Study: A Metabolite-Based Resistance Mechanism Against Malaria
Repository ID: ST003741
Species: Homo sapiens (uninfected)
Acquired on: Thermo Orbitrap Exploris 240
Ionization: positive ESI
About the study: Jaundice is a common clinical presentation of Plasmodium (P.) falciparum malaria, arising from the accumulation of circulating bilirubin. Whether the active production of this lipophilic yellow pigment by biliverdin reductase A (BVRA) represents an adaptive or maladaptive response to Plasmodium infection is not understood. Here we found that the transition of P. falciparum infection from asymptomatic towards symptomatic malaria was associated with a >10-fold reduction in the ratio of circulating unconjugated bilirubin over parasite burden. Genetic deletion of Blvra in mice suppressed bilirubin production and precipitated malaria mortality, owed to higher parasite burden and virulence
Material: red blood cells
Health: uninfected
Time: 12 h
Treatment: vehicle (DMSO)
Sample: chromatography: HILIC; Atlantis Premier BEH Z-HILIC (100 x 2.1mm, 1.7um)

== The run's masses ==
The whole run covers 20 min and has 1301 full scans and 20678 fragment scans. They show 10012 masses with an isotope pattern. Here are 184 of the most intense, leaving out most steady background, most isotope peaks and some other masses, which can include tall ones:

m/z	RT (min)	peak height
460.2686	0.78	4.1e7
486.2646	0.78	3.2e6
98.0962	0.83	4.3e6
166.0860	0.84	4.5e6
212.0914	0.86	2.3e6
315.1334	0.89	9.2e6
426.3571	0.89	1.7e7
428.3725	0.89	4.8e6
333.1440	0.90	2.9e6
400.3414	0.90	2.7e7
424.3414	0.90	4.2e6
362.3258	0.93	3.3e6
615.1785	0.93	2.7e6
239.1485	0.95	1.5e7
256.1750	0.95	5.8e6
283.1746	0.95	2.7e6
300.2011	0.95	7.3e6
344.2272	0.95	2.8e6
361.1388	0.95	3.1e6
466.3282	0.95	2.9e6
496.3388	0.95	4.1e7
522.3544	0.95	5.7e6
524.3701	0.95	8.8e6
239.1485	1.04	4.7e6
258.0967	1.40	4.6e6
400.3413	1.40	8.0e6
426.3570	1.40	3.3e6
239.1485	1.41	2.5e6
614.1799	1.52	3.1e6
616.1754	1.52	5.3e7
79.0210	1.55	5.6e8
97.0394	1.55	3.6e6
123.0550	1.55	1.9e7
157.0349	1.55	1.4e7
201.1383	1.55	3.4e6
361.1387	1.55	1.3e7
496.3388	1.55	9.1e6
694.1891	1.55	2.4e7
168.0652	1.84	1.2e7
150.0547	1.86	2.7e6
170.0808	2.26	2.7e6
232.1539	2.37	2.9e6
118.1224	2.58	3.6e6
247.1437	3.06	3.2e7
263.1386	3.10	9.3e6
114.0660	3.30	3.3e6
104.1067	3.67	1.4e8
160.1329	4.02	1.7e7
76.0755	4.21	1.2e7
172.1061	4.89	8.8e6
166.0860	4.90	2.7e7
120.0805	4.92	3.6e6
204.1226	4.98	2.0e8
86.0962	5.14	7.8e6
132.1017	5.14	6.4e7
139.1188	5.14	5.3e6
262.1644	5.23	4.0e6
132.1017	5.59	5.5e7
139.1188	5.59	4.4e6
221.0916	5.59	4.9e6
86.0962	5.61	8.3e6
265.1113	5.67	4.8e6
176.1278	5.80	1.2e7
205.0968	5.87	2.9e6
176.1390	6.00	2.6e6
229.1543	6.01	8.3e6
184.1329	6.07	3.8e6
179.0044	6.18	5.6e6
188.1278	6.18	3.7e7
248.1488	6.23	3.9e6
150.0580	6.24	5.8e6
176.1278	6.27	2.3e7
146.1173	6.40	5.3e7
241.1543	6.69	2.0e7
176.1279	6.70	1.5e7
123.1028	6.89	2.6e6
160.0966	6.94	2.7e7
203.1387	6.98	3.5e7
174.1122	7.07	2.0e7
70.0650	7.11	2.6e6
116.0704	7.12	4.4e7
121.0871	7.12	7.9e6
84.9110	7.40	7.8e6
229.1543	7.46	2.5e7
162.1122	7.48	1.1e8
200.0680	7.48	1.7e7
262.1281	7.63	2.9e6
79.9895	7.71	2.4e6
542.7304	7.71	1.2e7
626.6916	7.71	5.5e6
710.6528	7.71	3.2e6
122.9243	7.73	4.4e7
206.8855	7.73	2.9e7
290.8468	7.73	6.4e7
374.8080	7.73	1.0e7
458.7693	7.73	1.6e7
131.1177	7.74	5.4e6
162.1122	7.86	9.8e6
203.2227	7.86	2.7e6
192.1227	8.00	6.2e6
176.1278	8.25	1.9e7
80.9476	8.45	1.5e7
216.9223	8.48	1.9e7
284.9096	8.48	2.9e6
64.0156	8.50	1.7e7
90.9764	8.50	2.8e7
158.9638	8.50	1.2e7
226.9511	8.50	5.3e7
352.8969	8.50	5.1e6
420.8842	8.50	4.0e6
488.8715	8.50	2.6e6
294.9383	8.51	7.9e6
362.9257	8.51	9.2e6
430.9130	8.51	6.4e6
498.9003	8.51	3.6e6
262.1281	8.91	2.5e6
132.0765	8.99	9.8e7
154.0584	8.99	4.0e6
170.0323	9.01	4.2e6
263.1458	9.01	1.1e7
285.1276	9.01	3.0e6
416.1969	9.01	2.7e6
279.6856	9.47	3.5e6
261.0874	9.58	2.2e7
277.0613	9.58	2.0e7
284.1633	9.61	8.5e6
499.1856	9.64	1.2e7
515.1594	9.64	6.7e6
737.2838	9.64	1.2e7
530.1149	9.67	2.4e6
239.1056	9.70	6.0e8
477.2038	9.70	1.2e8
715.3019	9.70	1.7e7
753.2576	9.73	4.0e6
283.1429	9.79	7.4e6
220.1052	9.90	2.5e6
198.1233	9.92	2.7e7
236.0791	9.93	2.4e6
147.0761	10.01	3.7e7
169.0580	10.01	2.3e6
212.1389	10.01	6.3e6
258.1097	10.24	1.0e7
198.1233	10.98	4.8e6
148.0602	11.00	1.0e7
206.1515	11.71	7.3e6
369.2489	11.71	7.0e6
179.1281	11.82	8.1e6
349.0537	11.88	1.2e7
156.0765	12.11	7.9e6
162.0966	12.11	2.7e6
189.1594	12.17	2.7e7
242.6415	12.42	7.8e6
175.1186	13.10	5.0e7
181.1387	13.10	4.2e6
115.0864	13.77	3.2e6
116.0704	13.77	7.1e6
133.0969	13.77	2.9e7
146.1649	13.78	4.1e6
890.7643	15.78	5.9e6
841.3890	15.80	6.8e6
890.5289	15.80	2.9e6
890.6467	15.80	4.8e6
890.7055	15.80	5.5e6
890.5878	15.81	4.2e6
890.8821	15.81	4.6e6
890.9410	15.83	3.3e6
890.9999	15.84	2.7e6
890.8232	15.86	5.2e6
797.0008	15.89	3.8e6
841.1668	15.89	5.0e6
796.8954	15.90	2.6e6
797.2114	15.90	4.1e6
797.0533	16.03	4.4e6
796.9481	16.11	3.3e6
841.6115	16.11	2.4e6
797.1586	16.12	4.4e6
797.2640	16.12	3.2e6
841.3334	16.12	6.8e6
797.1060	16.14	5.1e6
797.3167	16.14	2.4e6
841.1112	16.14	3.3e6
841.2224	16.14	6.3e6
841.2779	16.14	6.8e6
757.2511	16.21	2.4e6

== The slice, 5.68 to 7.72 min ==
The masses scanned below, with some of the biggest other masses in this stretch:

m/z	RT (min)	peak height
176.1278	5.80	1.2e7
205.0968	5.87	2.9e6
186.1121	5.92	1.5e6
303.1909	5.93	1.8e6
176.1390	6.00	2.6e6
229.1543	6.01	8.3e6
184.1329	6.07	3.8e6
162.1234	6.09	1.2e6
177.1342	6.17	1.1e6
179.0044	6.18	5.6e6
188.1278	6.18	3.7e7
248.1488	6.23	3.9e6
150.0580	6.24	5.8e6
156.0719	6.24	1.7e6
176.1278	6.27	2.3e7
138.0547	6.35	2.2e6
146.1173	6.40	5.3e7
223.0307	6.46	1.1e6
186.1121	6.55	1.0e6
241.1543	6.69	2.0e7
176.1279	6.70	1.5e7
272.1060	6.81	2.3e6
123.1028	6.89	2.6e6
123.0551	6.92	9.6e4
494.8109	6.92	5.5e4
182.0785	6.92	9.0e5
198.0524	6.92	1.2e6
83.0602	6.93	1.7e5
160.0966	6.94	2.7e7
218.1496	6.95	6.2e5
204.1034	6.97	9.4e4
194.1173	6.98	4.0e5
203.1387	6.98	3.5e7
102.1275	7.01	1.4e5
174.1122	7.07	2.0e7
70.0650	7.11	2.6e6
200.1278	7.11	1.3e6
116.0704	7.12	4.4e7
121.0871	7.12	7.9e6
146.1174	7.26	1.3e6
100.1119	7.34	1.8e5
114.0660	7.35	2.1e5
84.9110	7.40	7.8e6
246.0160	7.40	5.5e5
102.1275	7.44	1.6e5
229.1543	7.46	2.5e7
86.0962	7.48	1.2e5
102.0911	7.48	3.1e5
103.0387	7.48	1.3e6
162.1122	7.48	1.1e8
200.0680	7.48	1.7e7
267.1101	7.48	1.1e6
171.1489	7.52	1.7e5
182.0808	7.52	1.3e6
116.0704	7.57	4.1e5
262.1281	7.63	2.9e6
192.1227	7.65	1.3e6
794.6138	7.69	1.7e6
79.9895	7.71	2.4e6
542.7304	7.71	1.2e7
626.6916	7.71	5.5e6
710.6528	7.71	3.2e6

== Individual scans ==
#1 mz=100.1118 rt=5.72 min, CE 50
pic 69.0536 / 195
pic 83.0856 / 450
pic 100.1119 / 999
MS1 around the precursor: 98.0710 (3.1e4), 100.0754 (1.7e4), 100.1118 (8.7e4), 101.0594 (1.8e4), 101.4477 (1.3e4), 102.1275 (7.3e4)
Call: The ion is C6H14N+. A better scan would help confirm this. (p = 0.98)

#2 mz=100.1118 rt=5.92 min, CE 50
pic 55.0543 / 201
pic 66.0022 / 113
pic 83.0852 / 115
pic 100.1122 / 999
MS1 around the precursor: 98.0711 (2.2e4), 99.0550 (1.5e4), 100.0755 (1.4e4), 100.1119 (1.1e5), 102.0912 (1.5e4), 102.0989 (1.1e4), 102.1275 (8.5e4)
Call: Assigned ions: 83.0852 C6H11+, 55.0543 C4H7+. The ion is C6H14N+. (p = 1.00)

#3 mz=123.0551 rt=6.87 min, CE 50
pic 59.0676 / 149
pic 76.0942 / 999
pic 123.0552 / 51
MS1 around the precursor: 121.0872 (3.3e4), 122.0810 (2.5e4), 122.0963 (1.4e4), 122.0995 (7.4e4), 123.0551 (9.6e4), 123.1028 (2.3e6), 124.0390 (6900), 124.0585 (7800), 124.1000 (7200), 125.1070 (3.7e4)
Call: Tentative composition C6H7N2O+. Much of the strong signal is not assigned to this ion. The spectrum may be mixed.

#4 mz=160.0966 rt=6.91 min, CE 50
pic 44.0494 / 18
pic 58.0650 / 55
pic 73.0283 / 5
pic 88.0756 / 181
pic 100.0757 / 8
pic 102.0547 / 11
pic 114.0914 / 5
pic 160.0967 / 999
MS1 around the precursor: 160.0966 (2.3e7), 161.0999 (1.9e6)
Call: Assigned ions: 88.0756 C4H10NO+, 58.0650 C3H8N+, 44.0494 C2H6N+. [M+H]+ of C7H13NO3, probably Betonicine, C[N+]1(C)CC(O)CC1C(=O)[O-]. (p = 0.86).
Possible structures (probability): Betonicine, C[N+]1(C)CC(O)CC1C(=O)[O-] as [M+H]+ (0.86) | 4-methyl-1,4-oxazepane-6-carboxylic acid, CN1CCOCC(C(=O)O)C1 as [M+H]+ (0.05) | 4-hydroxy-1,1-dimethyl-3-pyrrolidin-1-iumcarboxylic acid, C[N+]1(C)CC(O)C(C(=O)O)C1 as [M]+ (0.04) | not listed (0.05)

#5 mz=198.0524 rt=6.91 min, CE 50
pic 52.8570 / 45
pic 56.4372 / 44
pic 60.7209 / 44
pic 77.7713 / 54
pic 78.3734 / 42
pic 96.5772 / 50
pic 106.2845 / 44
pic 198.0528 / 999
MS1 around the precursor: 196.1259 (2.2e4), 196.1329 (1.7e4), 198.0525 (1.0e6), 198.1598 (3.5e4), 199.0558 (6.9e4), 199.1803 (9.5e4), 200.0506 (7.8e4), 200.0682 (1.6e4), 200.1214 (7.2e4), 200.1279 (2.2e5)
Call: Appears at about the same time as scan 4, and the two masses fit one molecule, C7H13NO3, as [M+H]+ there and [M+K]+ here. The ion is then C7H13KNO3+.

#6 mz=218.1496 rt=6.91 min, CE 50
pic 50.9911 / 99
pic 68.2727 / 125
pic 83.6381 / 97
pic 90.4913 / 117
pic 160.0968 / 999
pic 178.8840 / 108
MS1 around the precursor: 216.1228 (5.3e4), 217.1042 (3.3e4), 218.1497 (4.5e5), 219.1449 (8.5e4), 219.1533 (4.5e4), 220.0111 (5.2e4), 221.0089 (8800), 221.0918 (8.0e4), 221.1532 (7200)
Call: Tentative composition C9H20N3O3+. A better scan would help confirm this. (p = 0.85)

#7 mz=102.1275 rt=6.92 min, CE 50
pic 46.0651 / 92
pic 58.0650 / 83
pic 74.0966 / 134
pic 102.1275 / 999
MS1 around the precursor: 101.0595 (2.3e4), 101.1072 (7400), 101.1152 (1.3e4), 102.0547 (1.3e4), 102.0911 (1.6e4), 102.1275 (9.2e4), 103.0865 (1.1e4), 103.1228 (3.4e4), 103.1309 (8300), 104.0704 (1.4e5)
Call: Fragments: 74.0966 C4H12N+, 46.0651 C2H8N+. [M+H]+ of C6H15N, probably Triethylamine, CCN(CC)CC. (p = 0.71). Likely class: Organonitrogen compounds.
Possible structures for C6H15N [M+H]+ (probability): Triethylamine, CCN(CC)CC (0.71) | not listed (0.29)

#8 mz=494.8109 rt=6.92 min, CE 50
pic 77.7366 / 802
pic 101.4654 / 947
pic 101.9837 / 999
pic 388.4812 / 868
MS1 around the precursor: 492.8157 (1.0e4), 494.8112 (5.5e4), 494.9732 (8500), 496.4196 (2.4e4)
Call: Likely inorganic or metal-containing ion. A better scan would help confirm this. (p = 0.78)

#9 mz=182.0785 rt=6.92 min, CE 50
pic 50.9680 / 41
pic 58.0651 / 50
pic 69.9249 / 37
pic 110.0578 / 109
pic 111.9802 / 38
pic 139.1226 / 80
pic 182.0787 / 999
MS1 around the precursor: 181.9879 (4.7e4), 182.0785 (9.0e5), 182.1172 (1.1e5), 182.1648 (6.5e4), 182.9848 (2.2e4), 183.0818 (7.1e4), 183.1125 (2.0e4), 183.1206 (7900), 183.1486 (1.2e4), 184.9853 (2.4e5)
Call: Comes out with scan 4, and together they fit one molecule, C7H13NO3, as [M+H]+ there and [M+Na]+ here. The ion is then C7H13NNaO3+.

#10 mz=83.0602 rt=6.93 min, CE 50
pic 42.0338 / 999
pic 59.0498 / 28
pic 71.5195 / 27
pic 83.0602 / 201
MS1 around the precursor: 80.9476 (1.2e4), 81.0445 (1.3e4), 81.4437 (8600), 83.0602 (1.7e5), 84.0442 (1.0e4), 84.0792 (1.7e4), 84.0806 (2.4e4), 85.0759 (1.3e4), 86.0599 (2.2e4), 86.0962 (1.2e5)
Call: The ion is C4H7N2+. (p = 0.99)

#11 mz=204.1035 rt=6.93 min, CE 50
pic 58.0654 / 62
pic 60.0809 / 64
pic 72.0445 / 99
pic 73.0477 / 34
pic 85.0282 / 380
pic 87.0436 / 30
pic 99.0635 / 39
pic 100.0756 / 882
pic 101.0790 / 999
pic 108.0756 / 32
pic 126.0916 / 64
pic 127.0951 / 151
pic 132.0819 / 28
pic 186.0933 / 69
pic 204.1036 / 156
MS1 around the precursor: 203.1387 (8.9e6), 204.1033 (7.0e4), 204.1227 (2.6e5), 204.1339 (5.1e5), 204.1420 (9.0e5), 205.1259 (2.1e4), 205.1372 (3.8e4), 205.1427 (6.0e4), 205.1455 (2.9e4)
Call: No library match. No confident formula. Small ions: 126.0916 C7H12NO+, 100.0756 C5H10NO+, 85.0282 C4H5O2+, 72.0445 C3H6NO+, 60.0809 C3H10N+. Often a marker: 85.0282 (the acylcarnitine marker); isomers are possible. The spectrum may be mixed.

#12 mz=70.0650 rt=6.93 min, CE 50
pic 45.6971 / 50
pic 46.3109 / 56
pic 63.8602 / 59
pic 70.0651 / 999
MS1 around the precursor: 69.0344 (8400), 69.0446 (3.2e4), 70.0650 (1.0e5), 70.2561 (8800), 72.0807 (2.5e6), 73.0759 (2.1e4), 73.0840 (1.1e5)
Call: The ion is C4H8N+. A better scan would help confirm this.

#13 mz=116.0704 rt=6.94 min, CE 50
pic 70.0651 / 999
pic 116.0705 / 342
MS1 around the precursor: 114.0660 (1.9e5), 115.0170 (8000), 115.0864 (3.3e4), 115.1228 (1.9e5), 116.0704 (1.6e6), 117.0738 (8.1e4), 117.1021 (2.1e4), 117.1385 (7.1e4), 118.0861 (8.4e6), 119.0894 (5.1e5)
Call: Ion C5H10NO2+, likely [M+H]+ of C5H9NO2; structure open. A better scan would help confirm this. (p = 0.78).
Possible structures for C5H9NO2 [M+H]+ (probability): Proline, O=C(O)C1CCCN1 (0.33) | not listed (0.67)

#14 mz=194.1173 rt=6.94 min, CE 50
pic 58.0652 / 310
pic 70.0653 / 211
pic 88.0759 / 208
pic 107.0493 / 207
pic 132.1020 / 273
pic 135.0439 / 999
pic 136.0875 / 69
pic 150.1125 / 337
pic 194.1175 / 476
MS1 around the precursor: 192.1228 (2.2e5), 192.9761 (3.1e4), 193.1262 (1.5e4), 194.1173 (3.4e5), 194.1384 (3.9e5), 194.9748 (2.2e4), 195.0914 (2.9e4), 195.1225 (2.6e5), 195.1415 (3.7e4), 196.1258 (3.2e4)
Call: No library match. No confident formula. Neutral losses: C3H9N to 135.0439. Small ions: 132.1020 C6H14NO2+, 107.0493 C7H7O+, 88.0759 C4H10NO+, 70.0653 C4H8N+, 58.0652 C3H8N+. Often a marker: 70.0653 (proline immonium); isomers are possible. The spectrum may be mixed.

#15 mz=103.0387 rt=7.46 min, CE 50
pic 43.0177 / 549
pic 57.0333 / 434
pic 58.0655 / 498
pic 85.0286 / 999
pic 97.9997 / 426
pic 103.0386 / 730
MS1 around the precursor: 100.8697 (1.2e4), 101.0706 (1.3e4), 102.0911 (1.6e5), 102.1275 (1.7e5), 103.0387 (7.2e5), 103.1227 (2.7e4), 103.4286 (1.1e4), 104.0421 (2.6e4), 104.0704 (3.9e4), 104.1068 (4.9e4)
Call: Fragment formulas: 85.0286 C4H5O2+, 57.0333 C3H5O+, 43.0177 C2H3O+. The ion is C4H7O3+. May be an in-source fragment. (p = 1.00)

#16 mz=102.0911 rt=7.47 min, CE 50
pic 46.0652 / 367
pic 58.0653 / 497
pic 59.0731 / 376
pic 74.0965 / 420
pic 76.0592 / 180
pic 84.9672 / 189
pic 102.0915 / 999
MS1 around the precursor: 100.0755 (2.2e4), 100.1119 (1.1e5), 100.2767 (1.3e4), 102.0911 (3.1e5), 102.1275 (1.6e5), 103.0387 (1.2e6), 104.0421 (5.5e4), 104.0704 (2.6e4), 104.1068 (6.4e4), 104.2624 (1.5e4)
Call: Fragments: 74.0965 C4H12N+, 58.0653 C3H8N+. The ion is C5H12NO+. May be an in-source fragment. (p = 1.00)

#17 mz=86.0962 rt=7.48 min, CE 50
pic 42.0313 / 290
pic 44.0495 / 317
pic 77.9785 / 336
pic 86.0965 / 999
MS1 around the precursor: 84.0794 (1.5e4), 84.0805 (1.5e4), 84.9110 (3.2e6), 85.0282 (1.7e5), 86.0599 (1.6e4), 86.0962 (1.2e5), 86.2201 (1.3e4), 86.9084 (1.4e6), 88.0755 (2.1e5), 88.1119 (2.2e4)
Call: Tentative composition C5H12N+. May be an in-source fragment.

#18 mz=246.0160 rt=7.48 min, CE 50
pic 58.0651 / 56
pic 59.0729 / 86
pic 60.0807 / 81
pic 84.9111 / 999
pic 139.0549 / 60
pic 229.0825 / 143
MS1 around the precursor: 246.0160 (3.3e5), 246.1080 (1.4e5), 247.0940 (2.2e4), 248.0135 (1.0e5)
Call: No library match. No confident formula.

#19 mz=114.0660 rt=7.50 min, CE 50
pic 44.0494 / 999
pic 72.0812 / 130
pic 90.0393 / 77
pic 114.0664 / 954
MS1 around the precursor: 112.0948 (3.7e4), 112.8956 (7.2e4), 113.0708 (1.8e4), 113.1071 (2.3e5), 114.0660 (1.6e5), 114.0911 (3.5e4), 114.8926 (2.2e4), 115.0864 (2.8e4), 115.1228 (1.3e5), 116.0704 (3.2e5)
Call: Ion C4H8N3O+, likely [M+H]+ of C4H7N3O; structure open. (p = 0.83).
Possible structures for C4H7N3O [M+H]+ (probability): Creatinine, CN1CC(=O)NC1=N (0.37) | not listed (0.63)

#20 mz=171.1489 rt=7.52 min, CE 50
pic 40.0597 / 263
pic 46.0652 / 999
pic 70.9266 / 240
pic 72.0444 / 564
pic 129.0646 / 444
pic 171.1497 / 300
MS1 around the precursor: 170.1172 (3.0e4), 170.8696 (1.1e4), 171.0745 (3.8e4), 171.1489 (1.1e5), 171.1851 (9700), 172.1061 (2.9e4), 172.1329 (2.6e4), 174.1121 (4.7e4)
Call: Fragment formulas: 72.0444 C3H6NO+, 46.0652 C2H8N+. Ion C9H19N2O+, likely [M+H]+ of C9H18N2O; structure open. (p = 0.87)

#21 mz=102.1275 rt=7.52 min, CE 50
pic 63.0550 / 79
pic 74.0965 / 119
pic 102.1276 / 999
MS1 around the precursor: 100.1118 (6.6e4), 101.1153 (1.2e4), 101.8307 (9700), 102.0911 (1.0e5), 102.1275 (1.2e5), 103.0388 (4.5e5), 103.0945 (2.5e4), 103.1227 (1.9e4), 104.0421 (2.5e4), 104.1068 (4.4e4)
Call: [M+H]+ of C6H15N, probably Triethylamine, CCN(CC)CC. A better scan would help confirm this. (p = 0.72).
Possible structures for C6H15N [M+H]+ (probability): Triethylamine, CCN(CC)CC (0.72) | not listed (0.28)

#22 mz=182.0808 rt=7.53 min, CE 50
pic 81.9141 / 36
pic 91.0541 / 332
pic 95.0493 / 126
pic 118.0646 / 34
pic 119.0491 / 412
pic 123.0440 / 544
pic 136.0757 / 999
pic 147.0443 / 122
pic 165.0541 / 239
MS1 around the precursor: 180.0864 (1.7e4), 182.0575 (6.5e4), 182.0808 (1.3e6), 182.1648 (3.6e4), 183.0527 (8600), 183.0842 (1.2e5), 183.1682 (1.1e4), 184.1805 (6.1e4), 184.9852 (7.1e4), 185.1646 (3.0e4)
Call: The precursor loses H3N (ammonia) to 165.0541, CH2O2 (formic acid (or H2O + CO)) to 136.0757. Characteristic ions: 136.0757 tyrosine immonium, 91.0541 benzyl/tropylium. [M+H]+ of Tyrosine (C9H11NO3); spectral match. NC(Cc1ccc(O)cc1)C(=O)O

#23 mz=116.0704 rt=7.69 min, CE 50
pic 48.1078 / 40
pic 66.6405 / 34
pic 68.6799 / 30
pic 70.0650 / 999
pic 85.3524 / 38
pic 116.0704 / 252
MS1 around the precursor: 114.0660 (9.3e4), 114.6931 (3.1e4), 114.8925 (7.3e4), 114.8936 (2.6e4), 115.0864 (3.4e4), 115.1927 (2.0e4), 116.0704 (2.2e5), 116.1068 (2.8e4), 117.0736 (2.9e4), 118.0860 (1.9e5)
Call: Ion C5H10NO2+, likely [M+H]+ of C5H9NO2; structure open. (p = 0.78). Likely class: Carboxylic acids and derivatives. A better scan would help confirm this.
Possible structures for C5H9NO2 [M+H]+ (probability): Proline, O=C(O)C1CCCN1 (0.33) | not listed (0.67)

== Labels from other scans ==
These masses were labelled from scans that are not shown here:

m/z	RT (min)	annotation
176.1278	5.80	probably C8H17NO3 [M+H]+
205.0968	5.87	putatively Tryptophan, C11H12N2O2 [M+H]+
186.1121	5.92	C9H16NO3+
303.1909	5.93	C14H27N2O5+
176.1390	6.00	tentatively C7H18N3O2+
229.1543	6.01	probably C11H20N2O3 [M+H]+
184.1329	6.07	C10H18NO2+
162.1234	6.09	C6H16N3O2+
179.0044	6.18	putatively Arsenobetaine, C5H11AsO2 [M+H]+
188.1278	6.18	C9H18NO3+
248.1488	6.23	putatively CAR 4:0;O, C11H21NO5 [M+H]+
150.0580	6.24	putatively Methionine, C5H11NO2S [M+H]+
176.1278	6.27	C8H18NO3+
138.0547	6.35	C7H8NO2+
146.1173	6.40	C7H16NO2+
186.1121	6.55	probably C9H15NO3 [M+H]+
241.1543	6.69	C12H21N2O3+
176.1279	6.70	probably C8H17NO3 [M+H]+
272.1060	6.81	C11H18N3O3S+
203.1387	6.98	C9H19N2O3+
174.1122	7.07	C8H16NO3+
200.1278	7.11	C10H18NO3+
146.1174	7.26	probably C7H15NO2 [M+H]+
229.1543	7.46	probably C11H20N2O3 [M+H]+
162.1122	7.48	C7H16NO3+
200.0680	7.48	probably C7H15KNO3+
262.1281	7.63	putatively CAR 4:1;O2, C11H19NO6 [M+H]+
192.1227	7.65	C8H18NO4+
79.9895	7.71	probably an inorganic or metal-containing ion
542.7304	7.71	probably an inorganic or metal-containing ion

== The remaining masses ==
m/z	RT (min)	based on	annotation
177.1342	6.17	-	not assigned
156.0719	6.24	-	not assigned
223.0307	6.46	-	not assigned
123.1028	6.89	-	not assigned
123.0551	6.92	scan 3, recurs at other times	tentatively C6H7N2O+ (the spectrum may be mixed) (perhaps background, or a peak's tail)
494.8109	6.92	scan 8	probably an inorganic or metal-containing ion
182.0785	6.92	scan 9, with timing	probably [M+Na]+ of the molecule that gives 160.0966 (likely Betonicine)
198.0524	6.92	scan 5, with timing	probably [M+K]+ of the molecule that gives 160.0966 (likely Betonicine)
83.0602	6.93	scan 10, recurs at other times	C4H7N2+ (perhaps background, or a peak's tail)
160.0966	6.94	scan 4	likely Betonicine, C7H13NO3 [M+H]+
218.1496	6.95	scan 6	tentatively C9H20N3O3+
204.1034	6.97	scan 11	not assigned
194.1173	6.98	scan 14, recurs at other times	not assigned (perhaps background, or a peak's tail)
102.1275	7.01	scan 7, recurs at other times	likely Triethylamine, C6H15N [M+H]+, usually a lab contaminant (perhaps background, or a peak's tail)
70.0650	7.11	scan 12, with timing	C4H8N+, probably an in-source fragment of the molecule that gives 116.0704 (C5H9NO2)
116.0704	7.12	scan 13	probably C5H9NO2 [M+H]+
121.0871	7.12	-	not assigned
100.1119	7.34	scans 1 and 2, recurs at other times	probably C6H14N+ (perhaps background, or a peak's tail)
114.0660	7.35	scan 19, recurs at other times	probably C4H7N3O [M+H]+ (perhaps background, or a peak's tail)
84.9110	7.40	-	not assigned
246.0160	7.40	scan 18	not assigned
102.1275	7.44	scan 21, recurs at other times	likely Triethylamine, C6H15N [M+H]+, usually a lab contaminant (perhaps background, or a peak's tail)
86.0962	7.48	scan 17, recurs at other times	tentatively C5H12N+ (perhaps background, or a peak's tail)
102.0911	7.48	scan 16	C5H12NO+
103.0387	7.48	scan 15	C4H7O3+
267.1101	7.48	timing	probably [M+K]+ of the molecule that gives 229.1543 (C11H20N2O3)
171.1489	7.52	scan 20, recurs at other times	probably C9H18N2O [M+H]+ (perhaps background, or a peak's tail)
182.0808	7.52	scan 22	putatively Tyrosine, C9H11NO3 [M+H]+
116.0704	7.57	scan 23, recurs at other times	probably C5H9NO2 [M+H]+ (perhaps background, or a peak's tail)
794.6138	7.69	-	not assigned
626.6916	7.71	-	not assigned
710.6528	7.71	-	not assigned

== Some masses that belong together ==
- At 6.94 min, 3 masses probably come from one molecule, likely Betonicine (C7H13NO3): 160.0966 [M+H]+, 182.0785 [M+Na]+ and 198.0524 [M+K]+.
- At 7.12 min, 2 masses probably come from one molecule, C5H9NO2: 116.0704 [M+H]+ and 70.0650 fragment.
- At 7.46 min, 2 masses probably come from one molecule, C11H20N2O3: 229.1543 [M+H]+ and 267.1101 [M+K]+.